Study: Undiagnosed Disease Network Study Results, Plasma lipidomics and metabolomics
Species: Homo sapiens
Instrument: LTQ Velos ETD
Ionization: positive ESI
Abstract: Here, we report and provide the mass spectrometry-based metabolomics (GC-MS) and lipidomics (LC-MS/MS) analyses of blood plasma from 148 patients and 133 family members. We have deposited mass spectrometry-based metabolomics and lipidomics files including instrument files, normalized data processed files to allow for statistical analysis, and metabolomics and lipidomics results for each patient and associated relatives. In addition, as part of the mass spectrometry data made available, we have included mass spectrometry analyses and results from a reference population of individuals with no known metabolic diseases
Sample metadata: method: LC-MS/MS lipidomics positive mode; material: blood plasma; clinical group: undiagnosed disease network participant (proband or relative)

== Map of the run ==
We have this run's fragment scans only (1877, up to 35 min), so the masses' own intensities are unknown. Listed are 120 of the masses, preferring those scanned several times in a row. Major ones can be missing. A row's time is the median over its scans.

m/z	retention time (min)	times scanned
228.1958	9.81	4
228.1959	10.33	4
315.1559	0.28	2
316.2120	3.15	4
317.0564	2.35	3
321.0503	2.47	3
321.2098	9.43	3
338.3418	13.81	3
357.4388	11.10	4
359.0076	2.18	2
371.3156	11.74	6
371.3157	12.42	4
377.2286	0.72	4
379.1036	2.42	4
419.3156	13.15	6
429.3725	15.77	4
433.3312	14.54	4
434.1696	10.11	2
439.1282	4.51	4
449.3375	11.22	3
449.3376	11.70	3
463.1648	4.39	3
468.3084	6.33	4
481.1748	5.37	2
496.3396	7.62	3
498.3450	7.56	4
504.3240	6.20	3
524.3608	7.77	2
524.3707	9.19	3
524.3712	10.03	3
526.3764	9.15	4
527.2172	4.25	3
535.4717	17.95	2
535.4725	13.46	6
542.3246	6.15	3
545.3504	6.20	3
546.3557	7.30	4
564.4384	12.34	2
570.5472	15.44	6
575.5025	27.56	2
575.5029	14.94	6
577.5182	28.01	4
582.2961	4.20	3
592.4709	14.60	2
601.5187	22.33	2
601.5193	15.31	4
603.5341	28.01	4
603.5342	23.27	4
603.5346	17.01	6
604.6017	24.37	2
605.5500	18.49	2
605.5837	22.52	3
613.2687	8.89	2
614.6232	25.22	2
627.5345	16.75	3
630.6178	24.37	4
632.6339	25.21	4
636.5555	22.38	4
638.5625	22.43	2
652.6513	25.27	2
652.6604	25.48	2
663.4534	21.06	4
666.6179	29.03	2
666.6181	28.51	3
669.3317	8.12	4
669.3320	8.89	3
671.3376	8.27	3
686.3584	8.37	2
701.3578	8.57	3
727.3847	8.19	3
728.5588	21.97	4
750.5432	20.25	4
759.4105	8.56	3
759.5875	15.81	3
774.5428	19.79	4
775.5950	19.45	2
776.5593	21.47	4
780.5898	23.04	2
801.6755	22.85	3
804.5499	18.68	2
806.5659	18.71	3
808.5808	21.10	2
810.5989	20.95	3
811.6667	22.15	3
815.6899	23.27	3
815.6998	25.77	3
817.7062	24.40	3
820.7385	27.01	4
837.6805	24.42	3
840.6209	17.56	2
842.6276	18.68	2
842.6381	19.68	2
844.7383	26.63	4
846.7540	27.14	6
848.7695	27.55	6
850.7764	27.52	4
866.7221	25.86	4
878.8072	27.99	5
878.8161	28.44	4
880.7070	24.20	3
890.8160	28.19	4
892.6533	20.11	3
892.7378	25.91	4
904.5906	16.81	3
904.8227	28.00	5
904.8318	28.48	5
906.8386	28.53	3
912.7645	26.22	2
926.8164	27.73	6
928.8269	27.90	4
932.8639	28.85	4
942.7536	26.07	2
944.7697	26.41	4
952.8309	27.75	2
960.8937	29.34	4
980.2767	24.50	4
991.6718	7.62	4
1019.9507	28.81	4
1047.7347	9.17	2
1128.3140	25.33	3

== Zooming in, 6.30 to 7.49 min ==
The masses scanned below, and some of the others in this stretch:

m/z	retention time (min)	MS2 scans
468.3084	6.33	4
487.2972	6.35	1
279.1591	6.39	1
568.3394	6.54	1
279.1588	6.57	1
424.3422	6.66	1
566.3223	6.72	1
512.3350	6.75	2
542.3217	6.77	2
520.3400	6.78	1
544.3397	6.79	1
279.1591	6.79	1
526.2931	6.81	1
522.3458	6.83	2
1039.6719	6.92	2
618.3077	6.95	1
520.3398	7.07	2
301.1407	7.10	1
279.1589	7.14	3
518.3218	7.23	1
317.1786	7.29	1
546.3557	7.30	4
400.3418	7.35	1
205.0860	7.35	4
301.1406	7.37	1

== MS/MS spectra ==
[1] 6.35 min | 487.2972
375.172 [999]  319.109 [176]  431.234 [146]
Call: [M+H]+ of C29H43O4P; best candidate, uncertain: CC(C)(C)c1cc2c(c(C(C)(C)C)c1)OP(=O)(O)Oc1c(cc(C(C)(C)C)cc1C(C)(C)C)C2. Confidence 0.53. Likely class: Organic phosphoric acids and derivatives.
Candidates for C29H43O4P [M+H]+, with the chance of each: CC(C)(C)c1cc2c(c(C(C)(C)C)c1)OP(=O)(O)Oc1c(cc(C(C)(C)C)cc1C(C)(C)C)C2 (0.53); CC(C)(C)c1ccc2c(C(C)(C)C)c1Cc1c(C(C)(C)C)ccc(c1C(C)(C)C)OP(=O)(O)O2 (0.04); COP1(=O)Oc2c(cc(C(C)(C)C)cc2C(C)(C)C)-c2cc(C(C)(C)C)cc(C(C)(C)C)c2O1 (0.04); CC(C)(C)c1cc2c(c(C(C)(C)C)c1)Cc1c(cc(C(C)(C)C)cc1C(C)(C)C)OP(=O)(O)O2 (0.04); none of these (0.35)

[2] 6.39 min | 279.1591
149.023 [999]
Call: Likely formula C16H22O4 ([M+H]+, ion C16H23O4+). Confidence 0.77. Likely class: Benzene and substituted derivatives.
Candidates for C16H22O4 [M+H]+, with the chance of each: Dibutyl phthalate, CCCCOC(=O)c1ccccc1C(=O)OCCCC (0.27); Diisobutyl phthalate, CC(C)COC(=O)c1ccccc1C(=O)OCC(C)C (0.06); Octyl hydrogen phthalate, CCCCCCCCOC(=O)c1ccccc1C(=O)O (0.05); none of these (0.62)

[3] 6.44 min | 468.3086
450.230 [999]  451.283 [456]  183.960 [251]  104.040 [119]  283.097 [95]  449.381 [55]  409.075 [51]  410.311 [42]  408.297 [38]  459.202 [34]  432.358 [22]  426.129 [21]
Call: Ion formula probably C22H47NO7P+. A better scan would help confirm this. Much of the strong signal is not assigned to this ion.

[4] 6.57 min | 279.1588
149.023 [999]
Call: Likely formula C16H22O4 ([M+H]+, ion C16H23O4+). Confidence 0.72. Likely class: Benzene and substituted derivatives. A better scan would help confirm this.
Candidates for C16H22O4 [M+H]+, with the chance of each: Dibutyl phthalate, CCCCOC(=O)c1ccccc1C(=O)OCCCC (0.25); Diisobutyl phthalate, CC(C)COC(=O)c1ccccc1C(=O)OCC(C)C (0.06); Octyl hydrogen phthalate, CCCCCCCCOC(=O)c1ccccc1C(=O)O (0.04); none of these (0.65)

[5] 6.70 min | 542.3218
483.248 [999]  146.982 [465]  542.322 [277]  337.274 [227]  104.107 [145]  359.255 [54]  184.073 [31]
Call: Likely formula C26H50NO7P ([M+Na]+, ion C26H50NNaO7P+). Confidence 0.96. Likely class: Glycerophospholipids.

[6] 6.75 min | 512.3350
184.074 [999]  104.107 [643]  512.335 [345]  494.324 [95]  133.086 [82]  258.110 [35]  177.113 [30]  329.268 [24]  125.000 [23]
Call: A weak lead: LPC 16:0;O, C24H50NO8P, [M+H]+. Confidence 0.99.

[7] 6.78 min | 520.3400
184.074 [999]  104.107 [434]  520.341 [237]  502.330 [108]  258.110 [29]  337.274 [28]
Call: Comes out with scan 5, and the two masses fit one molecule, C26H50NO7P, as [M+Na]+ there and [M+H]+ here. [M+H]+ of LPC 18:2, C26H50NO7P (rule-based lipid annotation). Double-bond position and branching are not determined.

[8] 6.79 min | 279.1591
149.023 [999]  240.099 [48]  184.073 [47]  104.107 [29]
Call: [M+H]+ of C16H22O4; a weak lead is Dibutyl phthalate, CCCCOC(=O)c1ccccc1C(=O)OCCCC or something close to it. Confidence 0.51. Likely class: Benzene and substituted derivatives.

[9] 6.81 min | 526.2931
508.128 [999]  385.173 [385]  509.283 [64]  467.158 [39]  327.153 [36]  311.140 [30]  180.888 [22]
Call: Ion formula probably C30H36N7O2+. A better scan would help confirm this. Much of the strong signal is not assigned to this ion.

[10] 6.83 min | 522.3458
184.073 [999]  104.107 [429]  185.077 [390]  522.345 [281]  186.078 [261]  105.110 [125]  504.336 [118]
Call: Probably LPC 18:2, C26H50NO7P, as [M+H]+. The selected precursor is its M+2 isotope peak. Confidence 0.77.

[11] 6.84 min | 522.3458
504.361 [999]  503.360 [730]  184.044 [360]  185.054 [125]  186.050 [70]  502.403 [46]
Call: The ion is C26H51NO7P+. The selected precursor is its M+2 isotope peak.

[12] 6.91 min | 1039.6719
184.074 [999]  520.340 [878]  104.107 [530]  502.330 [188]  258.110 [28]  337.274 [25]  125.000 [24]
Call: Ion formula probably C52H101N2O14P2+. Confidence 0.84. Likely class: Glycerophospholipids.

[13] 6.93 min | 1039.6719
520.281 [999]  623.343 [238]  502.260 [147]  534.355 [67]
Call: Ion formula probably C52H101N2O14P2+. A better scan would help confirm this. Much of the strong signal is not assigned to this ion.

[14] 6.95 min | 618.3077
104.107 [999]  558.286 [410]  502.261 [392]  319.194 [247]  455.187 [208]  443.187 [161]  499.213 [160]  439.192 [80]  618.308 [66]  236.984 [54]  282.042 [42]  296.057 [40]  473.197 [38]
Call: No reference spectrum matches. No confident formula. Neutral losses: C2H4O2 to 558.286. By mass alone: 104.107 C5H14NO+.

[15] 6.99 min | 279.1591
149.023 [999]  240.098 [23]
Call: [M+H]+ of C16H22O4; a weak lead is Dibutyl phthalate, CCCCOC(=O)c1ccccc1C(=O)OCCCC or something close to it. Confidence 0.52. Likely class: Benzene and substituted derivatives.

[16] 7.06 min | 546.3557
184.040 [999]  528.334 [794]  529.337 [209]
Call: The ion is C28H53NO7P+. A better scan would help confirm this.

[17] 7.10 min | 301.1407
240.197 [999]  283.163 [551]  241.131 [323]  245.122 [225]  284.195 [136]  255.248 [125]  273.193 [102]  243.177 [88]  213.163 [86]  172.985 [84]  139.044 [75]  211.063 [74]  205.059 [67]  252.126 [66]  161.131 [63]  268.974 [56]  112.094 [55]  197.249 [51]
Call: The ion is C16H22NaO4+. This ion alone may not settle the call. Much of the strong signal is not assigned to this ion.

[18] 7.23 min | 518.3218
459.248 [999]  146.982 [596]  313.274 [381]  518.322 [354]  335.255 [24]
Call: A weak lead: LPC 16:0, C24H50NO7P, [M+Na]+. Confidence 0.64.

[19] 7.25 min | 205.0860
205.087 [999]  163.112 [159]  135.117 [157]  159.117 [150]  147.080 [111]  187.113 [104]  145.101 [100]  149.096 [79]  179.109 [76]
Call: Ion formula probably C12H13O3+. A better scan would help confirm this.

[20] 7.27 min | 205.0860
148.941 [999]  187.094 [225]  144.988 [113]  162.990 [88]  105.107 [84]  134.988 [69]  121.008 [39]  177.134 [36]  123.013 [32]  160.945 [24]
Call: The ion is C12H13O3+. A better scan would help confirm this. Much of the strong signal is not assigned to this ion.

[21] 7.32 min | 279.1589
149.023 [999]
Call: [M+H]+ of C16H22O4; a weak lead is Dibutyl phthalate, CCCCOC(=O)c1ccccc1C(=O)OCCCC or something close to it. Confidence 0.52. Likely class: Benzene and substituted derivatives.

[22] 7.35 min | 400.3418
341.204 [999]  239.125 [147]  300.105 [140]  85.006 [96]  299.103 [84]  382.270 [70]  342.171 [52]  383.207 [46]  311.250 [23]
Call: Ion formula probably C23H46NO4+. Much of the strong signal is not assigned to this ion.

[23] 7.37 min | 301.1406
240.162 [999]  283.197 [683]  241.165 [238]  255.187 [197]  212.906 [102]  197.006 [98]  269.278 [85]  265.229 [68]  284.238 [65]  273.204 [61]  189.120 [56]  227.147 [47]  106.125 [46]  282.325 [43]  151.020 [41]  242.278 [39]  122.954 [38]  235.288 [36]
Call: The ion is C16H22NaO4+. This ion alone may not settle the call. Much of the strong signal is not assigned to this ion.

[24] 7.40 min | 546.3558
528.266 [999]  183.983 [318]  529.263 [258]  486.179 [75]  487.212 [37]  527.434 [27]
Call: The ion is C28H53NO7P+. A better scan would help confirm this. Much of the strong signal is not assigned to this ion.

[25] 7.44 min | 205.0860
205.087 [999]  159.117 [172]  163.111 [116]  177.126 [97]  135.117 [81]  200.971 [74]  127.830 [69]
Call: Ion formula probably C12H13O3+. A better scan would help confirm this.

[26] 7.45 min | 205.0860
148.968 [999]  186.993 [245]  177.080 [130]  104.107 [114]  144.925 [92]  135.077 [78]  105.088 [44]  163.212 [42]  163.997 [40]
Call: Ion formula probably C12H13O3+. A better scan would help confirm this. Much of the strong signal is not assigned to this ion.

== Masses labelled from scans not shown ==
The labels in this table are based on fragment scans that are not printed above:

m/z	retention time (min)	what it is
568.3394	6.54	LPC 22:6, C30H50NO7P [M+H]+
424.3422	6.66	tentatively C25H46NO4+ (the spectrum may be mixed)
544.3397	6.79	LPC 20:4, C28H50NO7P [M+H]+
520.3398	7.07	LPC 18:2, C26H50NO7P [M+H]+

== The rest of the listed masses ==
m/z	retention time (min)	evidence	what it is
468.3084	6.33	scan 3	tentatively C22H47NO7P+ (the spectrum may be mixed)
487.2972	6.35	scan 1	tentatively CC(C)(C)c1cc2c(c(C(C)(C)C)c1)OP(=O)(O)Oc1c(cc(C(C)(C)C)cc1C(C)(C)C)C2, C29H43O4P [M+H]+, usually a lab contaminant
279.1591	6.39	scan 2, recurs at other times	probably C16H22O4 [M+H]+ (perhaps background, or a peak's tail)
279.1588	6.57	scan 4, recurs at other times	probably C16H22O4 [M+H]+ (perhaps background, or a peak's tail)
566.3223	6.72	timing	probably [M+Na]+ of the molecule that gives 544.3397 (LPC 20:4)
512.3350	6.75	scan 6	tentatively LPC 16:0;O, C24H50NO8P [M+H]+
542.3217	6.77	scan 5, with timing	probably [M+Na]+ of the molecule that gives 520.3400 (LPC 18:2)
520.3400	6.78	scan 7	LPC 18:2, C26H50NO7P [M+H]+
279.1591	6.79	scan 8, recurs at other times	tentatively Dibutyl phthalate or an isomer, C16H22O4 [M+H]+, usually a lab contaminant (perhaps background, or a peak's tail)
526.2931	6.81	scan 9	tentatively C30H36N7O2+ (the spectrum may be mixed)
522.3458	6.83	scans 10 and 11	perhaps an isotope peak of C26H51NO7P+
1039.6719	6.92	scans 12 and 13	tentatively C52H101N2O14P2+
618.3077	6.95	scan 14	unknown
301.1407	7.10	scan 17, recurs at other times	probably C16H22NaO4+ (the spectrum may be mixed) (perhaps background, or a peak's tail)
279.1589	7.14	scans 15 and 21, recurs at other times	tentatively Dibutyl phthalate or an isomer, C16H22O4 [M+H]+, usually a lab contaminant (perhaps background, or a peak's tail)
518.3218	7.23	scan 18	tentatively LPC 16:0, C24H50NO7P [M+Na]+
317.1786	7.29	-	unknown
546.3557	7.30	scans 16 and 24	probably C28H53NO7P+
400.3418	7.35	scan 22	tentatively C23H46NO4+ (the spectrum may be mixed)
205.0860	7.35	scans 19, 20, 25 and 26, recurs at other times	tentatively C12H13O3+ (perhaps background, or a peak's tail)
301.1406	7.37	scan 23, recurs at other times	probably C16H22NaO4+ (the spectrum may be mixed) (perhaps background, or a peak's tail)

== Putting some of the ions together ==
- At 6.78 min, 2 masses probably come from one molecule, LPC 18:2 (C26H50NO7P): 520.3400 [M+H]+ and 542.3217 [M+Na]+.
- At 6.79 min, 2 masses probably come from one molecule, LPC 20:4 (C28H50NO7P): 544.3397 [M+H]+ and 566.3223 [M+Na]+.